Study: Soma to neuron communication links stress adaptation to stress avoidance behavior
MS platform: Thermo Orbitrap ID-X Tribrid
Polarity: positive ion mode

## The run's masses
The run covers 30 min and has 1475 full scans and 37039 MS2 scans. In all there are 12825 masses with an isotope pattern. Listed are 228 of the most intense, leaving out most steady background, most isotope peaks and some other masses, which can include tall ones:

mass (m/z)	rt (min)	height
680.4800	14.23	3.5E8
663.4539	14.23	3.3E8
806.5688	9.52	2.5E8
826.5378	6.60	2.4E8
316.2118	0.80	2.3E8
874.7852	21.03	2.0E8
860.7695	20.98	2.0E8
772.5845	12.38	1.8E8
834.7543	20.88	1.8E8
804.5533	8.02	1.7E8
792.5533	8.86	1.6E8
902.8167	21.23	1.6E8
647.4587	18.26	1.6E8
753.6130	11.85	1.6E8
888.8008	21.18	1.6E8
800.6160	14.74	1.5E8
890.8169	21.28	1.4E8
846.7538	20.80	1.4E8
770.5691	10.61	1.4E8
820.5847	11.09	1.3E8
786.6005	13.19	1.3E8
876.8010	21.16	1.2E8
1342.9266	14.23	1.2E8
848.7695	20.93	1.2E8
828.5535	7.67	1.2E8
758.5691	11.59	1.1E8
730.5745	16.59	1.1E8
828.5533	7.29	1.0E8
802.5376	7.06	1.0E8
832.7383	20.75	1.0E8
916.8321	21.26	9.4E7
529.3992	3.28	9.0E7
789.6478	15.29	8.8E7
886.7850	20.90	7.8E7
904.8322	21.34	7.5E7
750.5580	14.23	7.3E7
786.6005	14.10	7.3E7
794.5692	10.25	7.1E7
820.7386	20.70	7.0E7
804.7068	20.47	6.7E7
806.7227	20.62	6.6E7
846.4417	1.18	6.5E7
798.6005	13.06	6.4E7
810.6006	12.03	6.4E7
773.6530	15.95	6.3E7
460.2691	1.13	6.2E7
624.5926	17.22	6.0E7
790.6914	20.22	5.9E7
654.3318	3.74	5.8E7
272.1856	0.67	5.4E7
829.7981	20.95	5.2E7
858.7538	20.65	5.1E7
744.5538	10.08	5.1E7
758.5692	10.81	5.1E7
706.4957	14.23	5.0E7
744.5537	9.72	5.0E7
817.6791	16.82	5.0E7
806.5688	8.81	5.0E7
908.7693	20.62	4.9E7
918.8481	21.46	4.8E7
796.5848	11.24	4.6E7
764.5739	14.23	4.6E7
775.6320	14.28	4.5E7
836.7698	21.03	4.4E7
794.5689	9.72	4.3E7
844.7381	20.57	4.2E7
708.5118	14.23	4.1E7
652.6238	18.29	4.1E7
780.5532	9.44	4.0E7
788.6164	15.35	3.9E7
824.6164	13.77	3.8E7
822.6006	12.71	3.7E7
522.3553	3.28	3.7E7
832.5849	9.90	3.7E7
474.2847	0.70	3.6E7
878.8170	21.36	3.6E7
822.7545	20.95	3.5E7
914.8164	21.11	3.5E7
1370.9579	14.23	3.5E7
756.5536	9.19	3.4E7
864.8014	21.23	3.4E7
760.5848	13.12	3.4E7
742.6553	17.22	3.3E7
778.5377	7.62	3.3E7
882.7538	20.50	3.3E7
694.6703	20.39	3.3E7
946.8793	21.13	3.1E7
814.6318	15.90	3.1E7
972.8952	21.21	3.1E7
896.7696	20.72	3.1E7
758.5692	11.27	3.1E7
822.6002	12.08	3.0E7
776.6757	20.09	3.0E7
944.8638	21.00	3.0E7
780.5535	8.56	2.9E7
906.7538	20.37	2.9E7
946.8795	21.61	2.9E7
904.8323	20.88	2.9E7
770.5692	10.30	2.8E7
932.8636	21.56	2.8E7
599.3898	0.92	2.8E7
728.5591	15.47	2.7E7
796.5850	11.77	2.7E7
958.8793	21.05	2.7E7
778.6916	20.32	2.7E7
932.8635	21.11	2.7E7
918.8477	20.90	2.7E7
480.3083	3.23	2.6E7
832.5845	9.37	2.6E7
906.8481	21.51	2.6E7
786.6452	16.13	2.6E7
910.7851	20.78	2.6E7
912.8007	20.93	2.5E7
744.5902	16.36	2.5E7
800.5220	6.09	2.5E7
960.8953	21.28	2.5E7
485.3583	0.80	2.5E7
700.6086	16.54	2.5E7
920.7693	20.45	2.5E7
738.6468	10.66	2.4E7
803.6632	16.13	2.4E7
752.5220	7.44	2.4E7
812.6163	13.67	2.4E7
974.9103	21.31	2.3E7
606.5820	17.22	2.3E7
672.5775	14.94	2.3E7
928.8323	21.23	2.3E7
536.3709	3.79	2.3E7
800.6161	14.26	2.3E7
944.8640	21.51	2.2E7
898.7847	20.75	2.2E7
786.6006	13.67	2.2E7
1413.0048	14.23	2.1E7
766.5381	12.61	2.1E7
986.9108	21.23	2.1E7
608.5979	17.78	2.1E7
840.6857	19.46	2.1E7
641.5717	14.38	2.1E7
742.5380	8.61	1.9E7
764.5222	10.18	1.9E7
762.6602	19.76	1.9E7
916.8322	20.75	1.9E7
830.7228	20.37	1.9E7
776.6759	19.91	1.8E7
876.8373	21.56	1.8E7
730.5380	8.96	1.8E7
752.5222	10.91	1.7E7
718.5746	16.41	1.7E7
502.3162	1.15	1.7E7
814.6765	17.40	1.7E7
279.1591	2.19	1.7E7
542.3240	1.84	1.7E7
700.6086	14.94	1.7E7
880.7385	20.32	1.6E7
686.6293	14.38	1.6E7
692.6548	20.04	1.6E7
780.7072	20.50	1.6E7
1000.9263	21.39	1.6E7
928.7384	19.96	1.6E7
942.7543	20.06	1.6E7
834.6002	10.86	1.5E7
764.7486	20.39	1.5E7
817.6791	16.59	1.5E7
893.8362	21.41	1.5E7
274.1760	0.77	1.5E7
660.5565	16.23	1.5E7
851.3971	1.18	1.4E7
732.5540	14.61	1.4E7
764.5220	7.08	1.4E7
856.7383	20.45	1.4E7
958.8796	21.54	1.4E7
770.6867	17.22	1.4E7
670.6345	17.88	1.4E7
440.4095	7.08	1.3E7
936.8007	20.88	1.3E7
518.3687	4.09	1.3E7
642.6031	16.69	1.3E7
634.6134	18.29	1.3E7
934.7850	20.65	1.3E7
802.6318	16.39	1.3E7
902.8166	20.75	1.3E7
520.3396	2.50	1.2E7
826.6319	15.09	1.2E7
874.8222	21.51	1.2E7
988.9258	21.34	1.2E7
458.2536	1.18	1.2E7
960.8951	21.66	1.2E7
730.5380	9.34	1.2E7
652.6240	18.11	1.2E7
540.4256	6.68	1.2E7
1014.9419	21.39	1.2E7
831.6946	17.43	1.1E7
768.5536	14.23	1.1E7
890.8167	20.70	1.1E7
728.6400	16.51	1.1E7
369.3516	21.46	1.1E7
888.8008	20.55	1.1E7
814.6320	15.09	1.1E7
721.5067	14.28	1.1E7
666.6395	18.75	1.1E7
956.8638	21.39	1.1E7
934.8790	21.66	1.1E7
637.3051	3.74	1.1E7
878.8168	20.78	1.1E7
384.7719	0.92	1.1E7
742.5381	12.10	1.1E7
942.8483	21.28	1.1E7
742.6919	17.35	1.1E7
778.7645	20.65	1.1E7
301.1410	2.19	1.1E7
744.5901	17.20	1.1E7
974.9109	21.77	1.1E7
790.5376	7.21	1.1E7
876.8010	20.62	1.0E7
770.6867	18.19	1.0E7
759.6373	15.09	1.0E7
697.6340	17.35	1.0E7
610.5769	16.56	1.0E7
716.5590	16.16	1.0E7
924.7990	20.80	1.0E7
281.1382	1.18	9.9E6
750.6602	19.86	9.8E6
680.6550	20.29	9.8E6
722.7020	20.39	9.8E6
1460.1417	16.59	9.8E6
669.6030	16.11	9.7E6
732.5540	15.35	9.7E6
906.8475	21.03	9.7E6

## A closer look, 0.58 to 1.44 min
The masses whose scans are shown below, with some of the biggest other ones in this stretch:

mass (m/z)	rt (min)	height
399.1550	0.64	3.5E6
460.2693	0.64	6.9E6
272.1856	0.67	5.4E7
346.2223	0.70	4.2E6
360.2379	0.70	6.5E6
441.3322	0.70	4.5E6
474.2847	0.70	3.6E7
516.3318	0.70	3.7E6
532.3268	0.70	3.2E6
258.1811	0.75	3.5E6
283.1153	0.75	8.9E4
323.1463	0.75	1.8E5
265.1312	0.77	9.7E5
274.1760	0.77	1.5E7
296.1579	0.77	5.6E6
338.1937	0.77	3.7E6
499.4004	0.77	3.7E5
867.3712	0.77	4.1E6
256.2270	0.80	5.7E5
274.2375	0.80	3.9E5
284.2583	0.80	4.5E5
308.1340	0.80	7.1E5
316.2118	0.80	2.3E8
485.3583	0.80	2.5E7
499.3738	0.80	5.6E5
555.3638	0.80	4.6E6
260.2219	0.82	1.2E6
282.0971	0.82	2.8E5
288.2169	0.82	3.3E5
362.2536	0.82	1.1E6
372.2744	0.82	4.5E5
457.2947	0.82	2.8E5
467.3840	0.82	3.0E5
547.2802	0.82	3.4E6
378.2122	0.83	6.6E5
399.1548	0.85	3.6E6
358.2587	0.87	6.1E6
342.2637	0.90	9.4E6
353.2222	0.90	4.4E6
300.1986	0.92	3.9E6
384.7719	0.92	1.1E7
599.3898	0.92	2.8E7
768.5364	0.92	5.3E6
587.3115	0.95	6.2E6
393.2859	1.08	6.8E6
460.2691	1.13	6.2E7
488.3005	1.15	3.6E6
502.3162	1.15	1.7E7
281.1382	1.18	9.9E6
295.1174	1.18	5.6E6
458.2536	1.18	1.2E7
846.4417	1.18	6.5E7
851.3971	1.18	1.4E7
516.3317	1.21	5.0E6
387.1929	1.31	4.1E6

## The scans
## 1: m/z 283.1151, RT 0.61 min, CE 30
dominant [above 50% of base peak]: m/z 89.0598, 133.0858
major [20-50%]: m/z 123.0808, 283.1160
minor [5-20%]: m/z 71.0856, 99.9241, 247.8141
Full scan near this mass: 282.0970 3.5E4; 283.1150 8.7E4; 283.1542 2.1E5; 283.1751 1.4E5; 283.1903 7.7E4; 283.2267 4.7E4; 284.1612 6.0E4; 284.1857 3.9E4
Tentative composition C12H20NaO6+. Another ion of the same compound would help confirm this. The spectrum may be mixed.
Peak formulas, by exact mass: 71.0856 C5H11+; 89.0598 C4H9O2+; 123.0808 C8H11O+; 133.0858 C6H13O3+; 283.1160 precursor

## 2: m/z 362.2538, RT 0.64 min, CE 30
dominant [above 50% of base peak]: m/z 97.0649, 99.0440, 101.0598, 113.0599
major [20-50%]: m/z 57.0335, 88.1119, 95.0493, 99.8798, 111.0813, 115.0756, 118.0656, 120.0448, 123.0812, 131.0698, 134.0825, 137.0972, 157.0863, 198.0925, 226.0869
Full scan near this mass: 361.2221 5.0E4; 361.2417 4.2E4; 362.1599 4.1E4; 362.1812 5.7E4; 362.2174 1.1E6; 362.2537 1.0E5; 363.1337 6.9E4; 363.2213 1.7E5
Tentative composition C18H36NO6+. This scan alone may not settle the call. The spectrum may be mixed.
Peak formulas, by exact mass: 57.0335 C3H5O+; 88.1119 C5H14N+; 95.0493 C6H7O+; 97.0649 C6H9O+; 99.0440 C5H7O2+; 101.0598 C5H9O2+; 111.0813 C7H11O+; 113.0599 C6H9O2+; 115.0756 C6H11O2+; 118.0656 C8H8N+; 120.0448 C7H6NO+; 123.0812 C8H11O+; 131.0698 C6H11O3+; 157.0863 C8H13O3+

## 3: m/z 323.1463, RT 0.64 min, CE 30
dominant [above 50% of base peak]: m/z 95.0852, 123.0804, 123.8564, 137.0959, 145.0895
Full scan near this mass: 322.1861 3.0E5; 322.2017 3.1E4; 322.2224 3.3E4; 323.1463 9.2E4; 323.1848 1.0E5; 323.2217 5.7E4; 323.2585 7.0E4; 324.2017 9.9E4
C15H24NaO6+; most likely C15H24O6 as [M+Na]+. No structure assigned. Another ion of the same compound would help confirm this. The spectrum may be mixed.
Peak formulas, by exact mass: 95.0852 C7H11+; 123.0804 C8H11O+; 137.0959 C9H13O+

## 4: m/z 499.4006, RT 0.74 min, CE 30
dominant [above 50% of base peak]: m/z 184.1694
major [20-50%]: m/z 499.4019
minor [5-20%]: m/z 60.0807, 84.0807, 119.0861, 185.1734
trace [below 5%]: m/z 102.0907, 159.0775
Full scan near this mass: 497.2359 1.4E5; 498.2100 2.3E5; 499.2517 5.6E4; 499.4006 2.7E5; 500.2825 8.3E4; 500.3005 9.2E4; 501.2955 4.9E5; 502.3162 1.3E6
Candidate ion formulas, none certain: C30H51N4O2+, score 0.18. Small ions: 84.0807 C5H10N+, 60.0807 C3H10N+.

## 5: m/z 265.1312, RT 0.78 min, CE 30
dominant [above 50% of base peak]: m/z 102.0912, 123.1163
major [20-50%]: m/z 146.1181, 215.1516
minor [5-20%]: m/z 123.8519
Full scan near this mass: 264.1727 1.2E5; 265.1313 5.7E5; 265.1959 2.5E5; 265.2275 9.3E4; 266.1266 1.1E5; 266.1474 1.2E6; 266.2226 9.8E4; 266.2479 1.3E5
Small ions: 123.1163 C9H15+, 102.0912 C5H12NO+.

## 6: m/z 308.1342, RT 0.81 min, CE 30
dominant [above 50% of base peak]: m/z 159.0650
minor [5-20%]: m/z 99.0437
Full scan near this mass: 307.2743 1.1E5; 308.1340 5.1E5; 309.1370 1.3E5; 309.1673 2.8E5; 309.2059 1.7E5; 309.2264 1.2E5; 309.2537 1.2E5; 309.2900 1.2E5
C12H22NO8+; most likely C12H18O8 as [M+NH4]+. No structure assigned.
Peak formulas, by exact mass: 99.0437 C5H7O2+; 159.0650 C7H11O4+
Chance of each structure for C12H18O8 [M+NH4]+: 2,3-diacetyloxypropyl 2-acetyloxypropanoate, CC(=O)OCC(COC(=O)C(C)OC(C)=O)OC(C)=O: 11%; 2-(3-acetyloxypropanoyloxy)ethyl 3-acetyloxypropanoate, CC(=O)OCCC(=O)OCCOC(=O)CCOC(C)=O: 8%; CC(=O)OCC(COC(C)=O)OC(=O)C(C)OC(C)=O (in silico): 3%; 5-(1,3-diacetyloxypropan-2-yloxy)-5-oxopentanoic acid, CC(=O)OCC(COC(C)=O)OC(=O)CCCC(=O)O: 3%; none of these: 75%

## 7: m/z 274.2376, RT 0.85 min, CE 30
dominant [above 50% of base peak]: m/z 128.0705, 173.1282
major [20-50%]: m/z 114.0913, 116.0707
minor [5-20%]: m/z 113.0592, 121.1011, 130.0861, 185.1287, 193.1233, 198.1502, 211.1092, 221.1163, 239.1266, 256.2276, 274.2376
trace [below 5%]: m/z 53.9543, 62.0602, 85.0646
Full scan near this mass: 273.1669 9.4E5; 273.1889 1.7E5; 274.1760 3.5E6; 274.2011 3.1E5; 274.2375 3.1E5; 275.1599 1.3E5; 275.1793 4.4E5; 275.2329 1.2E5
Tentative composition C15H32NO3+. This scan alone may not settle the call. The spectrum may be mixed.
Peak formulas, by exact mass: 62.0602 C2H8NO+; 85.0646 C5H9O+; 113.0592 C6H9O2+; 114.0913 C6H12NO+; 116.0707 C5H10NO2+; 121.1011 C9H13+; 128.0705 C6H10NO2+; 130.0861 C6H12NO2+; 256.2276 C15H30NO2+ loss of H2O; 274.2376 precursor

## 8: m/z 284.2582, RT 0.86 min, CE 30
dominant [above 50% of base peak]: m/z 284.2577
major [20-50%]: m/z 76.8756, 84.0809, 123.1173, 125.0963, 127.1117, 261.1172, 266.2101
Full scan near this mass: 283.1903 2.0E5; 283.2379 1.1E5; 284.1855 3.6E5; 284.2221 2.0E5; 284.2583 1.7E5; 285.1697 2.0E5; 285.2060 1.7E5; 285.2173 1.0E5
Tentative composition C17H34NO2+. The spectrum may be mixed.
Peak formulas, by exact mass: 84.0809 C5H10N+; 123.1173 C9H15+; 125.0963 C8H13O+; 127.1117 C8H15O+; 284.2577 precursor

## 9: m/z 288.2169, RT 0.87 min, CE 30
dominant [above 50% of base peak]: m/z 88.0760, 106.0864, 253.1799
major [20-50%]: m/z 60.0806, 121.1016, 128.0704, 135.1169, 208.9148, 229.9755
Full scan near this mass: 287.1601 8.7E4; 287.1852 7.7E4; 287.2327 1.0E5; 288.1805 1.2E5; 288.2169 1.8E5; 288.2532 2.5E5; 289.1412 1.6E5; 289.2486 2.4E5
The ion is C15H30NO4+.
Peak formulas, by exact mass: 121.1016 C9H13+; 135.1169 C10H15+; 253.1799 C15H25O3+ loss of H2O + NH3

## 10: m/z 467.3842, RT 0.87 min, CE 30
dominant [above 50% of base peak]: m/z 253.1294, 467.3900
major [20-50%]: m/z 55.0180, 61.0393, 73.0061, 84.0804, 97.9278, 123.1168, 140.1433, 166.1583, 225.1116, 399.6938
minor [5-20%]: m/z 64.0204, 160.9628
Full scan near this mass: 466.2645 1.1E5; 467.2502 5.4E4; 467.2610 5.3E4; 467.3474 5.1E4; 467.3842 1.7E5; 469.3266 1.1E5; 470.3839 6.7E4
Small ions: 140.1433 C9H18N+, 123.1168 C9H15+, 84.0804 C5H10N+, 55.0180 C3H3O+. Often a marker: 84.0804 (lysine or pipecolate immonium); isomers are possible.

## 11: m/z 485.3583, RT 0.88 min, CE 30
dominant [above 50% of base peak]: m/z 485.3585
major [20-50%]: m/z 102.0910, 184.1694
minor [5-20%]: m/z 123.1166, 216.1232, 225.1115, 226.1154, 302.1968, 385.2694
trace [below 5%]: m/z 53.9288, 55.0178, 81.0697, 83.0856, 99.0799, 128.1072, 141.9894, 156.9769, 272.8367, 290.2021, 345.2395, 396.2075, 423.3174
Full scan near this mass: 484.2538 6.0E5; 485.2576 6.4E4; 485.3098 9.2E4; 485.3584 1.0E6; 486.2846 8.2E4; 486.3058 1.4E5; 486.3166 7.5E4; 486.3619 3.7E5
C26H49N2O6+; most likely C26H48N2O6 as [M+H]+. No structure assigned.
Peak formulas, by exact mass: 55.0178 C3H3O+; 81.0697 C6H9+; 83.0856 C6H11+; 99.0799 C6H11O+; 102.0910 C5H12NO+; 123.1166 C9H15+; 128.1072 C7H14NO+; 184.1694 C11H22NO+; 216.1232 C10H18NO4+; 225.1115 C12H17O4+; 385.2694 C20H37N2O5+; 485.3585 precursor
Chance of each structure for C26H48N2O6 [M+H]+: CC1(C)CC(OC(=O)CCC(=O)OC2CC(C)(C)N(CCO)C(C)(C)C2)CC(C)(C)N1CCO: 49%; CCON1C(C)(C)CC(OC(=O)CCC(=O)OC2CC(C)(C)N(OCC)C(C)(C)C2)CC1(C)C: 5%; none of these: 46%

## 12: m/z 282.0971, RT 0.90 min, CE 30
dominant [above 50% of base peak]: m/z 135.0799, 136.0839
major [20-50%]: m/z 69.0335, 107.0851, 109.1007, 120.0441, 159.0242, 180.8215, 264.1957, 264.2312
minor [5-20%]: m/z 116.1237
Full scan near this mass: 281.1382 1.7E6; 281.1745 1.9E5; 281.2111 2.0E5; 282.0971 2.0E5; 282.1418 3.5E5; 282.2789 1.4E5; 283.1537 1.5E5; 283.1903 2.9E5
Small ions: 135.0799 C9H11O+, 109.1007 C8H13+, 107.0851 C8H11+, 69.0335 C4H5O+. The spectrum may be mixed.

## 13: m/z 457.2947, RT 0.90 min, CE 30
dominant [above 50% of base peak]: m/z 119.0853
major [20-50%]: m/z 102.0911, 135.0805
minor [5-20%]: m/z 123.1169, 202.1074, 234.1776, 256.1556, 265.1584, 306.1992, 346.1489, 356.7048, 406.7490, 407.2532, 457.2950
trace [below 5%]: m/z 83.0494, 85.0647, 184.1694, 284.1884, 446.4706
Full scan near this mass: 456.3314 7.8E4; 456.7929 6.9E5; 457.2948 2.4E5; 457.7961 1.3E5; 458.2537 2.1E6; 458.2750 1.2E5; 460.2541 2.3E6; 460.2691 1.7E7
Small ions: 135.0805 C9H11O+, 123.1169 C9H15+, 119.0853 C9H11+, 102.0911 C5H12NO+. The spectrum may be mixed.

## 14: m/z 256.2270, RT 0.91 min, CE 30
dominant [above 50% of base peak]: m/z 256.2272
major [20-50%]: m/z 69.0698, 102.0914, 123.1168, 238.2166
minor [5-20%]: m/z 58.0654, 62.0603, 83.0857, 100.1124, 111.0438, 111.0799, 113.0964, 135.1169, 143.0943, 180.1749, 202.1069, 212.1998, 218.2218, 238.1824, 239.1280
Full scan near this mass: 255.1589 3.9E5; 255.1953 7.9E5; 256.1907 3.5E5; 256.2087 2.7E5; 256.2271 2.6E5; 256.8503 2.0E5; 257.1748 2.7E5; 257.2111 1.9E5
The ion is C15H30NO2+.
Peak formulas, by exact mass: 69.0698 C5H9+; 83.0857 C6H11+; 111.0438 C6H7O2+; 111.0799 C7H11O+; 113.0964 C7H13O+; 123.1168 C9H15+; 135.1169 C10H15+; 180.1749 C12H22N+ loss of C3H8O2; 212.1998 C13H26NO+ loss of C2H4O; 238.2166 C15H28NO+ loss of H2O; 256.2272 precursor

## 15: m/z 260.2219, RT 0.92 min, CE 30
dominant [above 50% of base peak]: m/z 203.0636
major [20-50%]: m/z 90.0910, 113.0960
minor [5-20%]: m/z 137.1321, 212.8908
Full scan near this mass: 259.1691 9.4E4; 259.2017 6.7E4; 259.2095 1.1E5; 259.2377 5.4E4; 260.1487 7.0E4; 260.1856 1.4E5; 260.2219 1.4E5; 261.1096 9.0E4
Tentative composition C14H30NO3+. This scan alone may not settle the call. Much of the strong signal is not assigned to this ion. The spectrum may be mixed.

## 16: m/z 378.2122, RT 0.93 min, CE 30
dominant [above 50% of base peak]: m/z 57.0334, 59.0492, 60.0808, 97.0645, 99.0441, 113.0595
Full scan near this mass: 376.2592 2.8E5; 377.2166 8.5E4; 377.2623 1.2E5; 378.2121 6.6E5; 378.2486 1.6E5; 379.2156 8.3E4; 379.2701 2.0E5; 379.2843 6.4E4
Tentative composition C17H32NO8+.
Peak formulas, by exact mass: 57.0334 C3H5O+; 59.0492 C3H7O+; 60.0808 C3H10N+; 97.0645 C6H9O+; 99.0441 C5H7O2+; 113.0595 C6H9O2+

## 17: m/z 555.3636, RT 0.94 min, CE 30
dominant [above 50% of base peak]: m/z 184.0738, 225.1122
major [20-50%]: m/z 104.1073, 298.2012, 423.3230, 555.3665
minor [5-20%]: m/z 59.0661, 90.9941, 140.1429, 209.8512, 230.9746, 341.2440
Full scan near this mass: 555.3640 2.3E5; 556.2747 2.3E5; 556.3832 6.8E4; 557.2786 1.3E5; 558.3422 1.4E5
Small ions: 140.1429 C9H18N+, 104.1073 C5H14NO+. Often a marker: 104.1073 (choline); isomers are possible.

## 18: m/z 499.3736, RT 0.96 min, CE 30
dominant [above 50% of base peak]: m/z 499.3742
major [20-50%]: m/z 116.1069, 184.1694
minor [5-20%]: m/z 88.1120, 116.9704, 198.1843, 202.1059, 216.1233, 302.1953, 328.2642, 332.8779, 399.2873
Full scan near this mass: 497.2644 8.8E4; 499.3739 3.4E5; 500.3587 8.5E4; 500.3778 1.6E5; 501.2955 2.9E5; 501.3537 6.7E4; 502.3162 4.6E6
C27H51N2O6+; most likely C27H50N2O6 as [M+H]+. No structure assigned.
Peak formulas, by exact mass: 88.1120 C5H14N+; 116.1069 C6H14NO+; 184.1694 C11H22NO+; 198.1843 C12H24NO+; 216.1233 C10H18NO4+; 302.1953 C15H28NO5+; 499.3742 precursor

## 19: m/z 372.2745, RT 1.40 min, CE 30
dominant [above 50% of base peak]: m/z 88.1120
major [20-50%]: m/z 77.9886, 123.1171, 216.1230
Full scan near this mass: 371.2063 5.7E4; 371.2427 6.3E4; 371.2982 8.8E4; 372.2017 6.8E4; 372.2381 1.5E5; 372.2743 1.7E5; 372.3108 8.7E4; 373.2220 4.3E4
The ion is C20H38NO5+.
Peak formulas, by exact mass: 88.1120 C5H14N+; 123.1171 C9H15+; 216.1230 C10H18NO4+

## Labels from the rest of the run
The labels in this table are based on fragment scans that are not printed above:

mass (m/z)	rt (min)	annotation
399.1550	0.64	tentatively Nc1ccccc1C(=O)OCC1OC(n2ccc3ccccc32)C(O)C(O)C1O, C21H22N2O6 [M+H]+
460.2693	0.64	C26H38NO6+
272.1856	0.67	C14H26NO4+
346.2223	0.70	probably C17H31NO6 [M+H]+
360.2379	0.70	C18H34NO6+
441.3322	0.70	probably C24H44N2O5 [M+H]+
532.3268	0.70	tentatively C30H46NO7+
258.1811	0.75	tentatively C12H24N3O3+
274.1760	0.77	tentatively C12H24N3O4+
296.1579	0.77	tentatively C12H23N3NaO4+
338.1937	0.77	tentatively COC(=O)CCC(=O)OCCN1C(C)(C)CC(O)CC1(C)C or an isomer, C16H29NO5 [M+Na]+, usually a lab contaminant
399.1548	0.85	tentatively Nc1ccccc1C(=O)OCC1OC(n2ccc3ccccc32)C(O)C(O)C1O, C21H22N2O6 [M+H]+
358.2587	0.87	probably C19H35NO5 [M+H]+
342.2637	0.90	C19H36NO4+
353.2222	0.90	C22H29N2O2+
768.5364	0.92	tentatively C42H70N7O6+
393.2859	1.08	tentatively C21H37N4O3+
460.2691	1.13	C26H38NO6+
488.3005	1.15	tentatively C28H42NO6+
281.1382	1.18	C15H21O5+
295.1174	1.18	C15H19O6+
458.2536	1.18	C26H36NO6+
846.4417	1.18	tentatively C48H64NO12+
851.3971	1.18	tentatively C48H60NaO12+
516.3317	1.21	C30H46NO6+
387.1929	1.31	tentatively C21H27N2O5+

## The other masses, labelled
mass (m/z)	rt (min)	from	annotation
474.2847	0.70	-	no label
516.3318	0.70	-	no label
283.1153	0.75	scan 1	tentatively C12H20NaO6+ (the spectrum may be mixed)
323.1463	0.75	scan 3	probably C15H24O6 [M+Na]+ (the spectrum may be mixed)
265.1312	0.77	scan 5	no label
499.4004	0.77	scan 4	no label
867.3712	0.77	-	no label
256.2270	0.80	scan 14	C15H30NO2+
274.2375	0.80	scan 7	tentatively C15H32NO3+ (the spectrum may be mixed)
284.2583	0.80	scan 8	tentatively C17H34NO2+ (the spectrum may be mixed)
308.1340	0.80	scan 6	probably C12H18O8 [M+NH4]+
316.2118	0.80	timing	probably [M+H]+ of the molecule that gives 338.1937 (tentatively COC(=O)CCC(=O)OCCN1C(C)(C)CC(O)CC1(C)C or an isomer), usually a lab contaminant
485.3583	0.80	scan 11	probably C26H48N2O6 [M+H]+
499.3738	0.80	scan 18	probably C27H50N2O6 [M+H]+
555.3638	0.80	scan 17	no label
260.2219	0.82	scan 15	tentatively C14H30NO3+ (the spectrum may be mixed)
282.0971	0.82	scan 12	no label
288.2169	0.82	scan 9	C15H30NO4+
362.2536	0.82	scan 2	tentatively C18H36NO6+ (the spectrum may be mixed)
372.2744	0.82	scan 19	C20H38NO5+
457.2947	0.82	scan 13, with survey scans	probably an isotope peak of 456.7929
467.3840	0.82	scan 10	no label
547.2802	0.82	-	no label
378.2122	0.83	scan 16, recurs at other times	tentatively C17H32NO8+ (perhaps background, or a peak's tail)
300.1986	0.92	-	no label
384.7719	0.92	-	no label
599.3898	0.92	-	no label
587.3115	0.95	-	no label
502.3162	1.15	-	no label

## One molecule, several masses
- At 0.77 min, 2 masses probably come from one molecule, tentatively COC(=O)CCC(=O)OCCN1C(C)(C)CC(O)CC1(C)C or an isomer (C16H29NO5), usually a lab contaminant: 338.1937 [M+Na]+ and 316.2118 [M+H]+.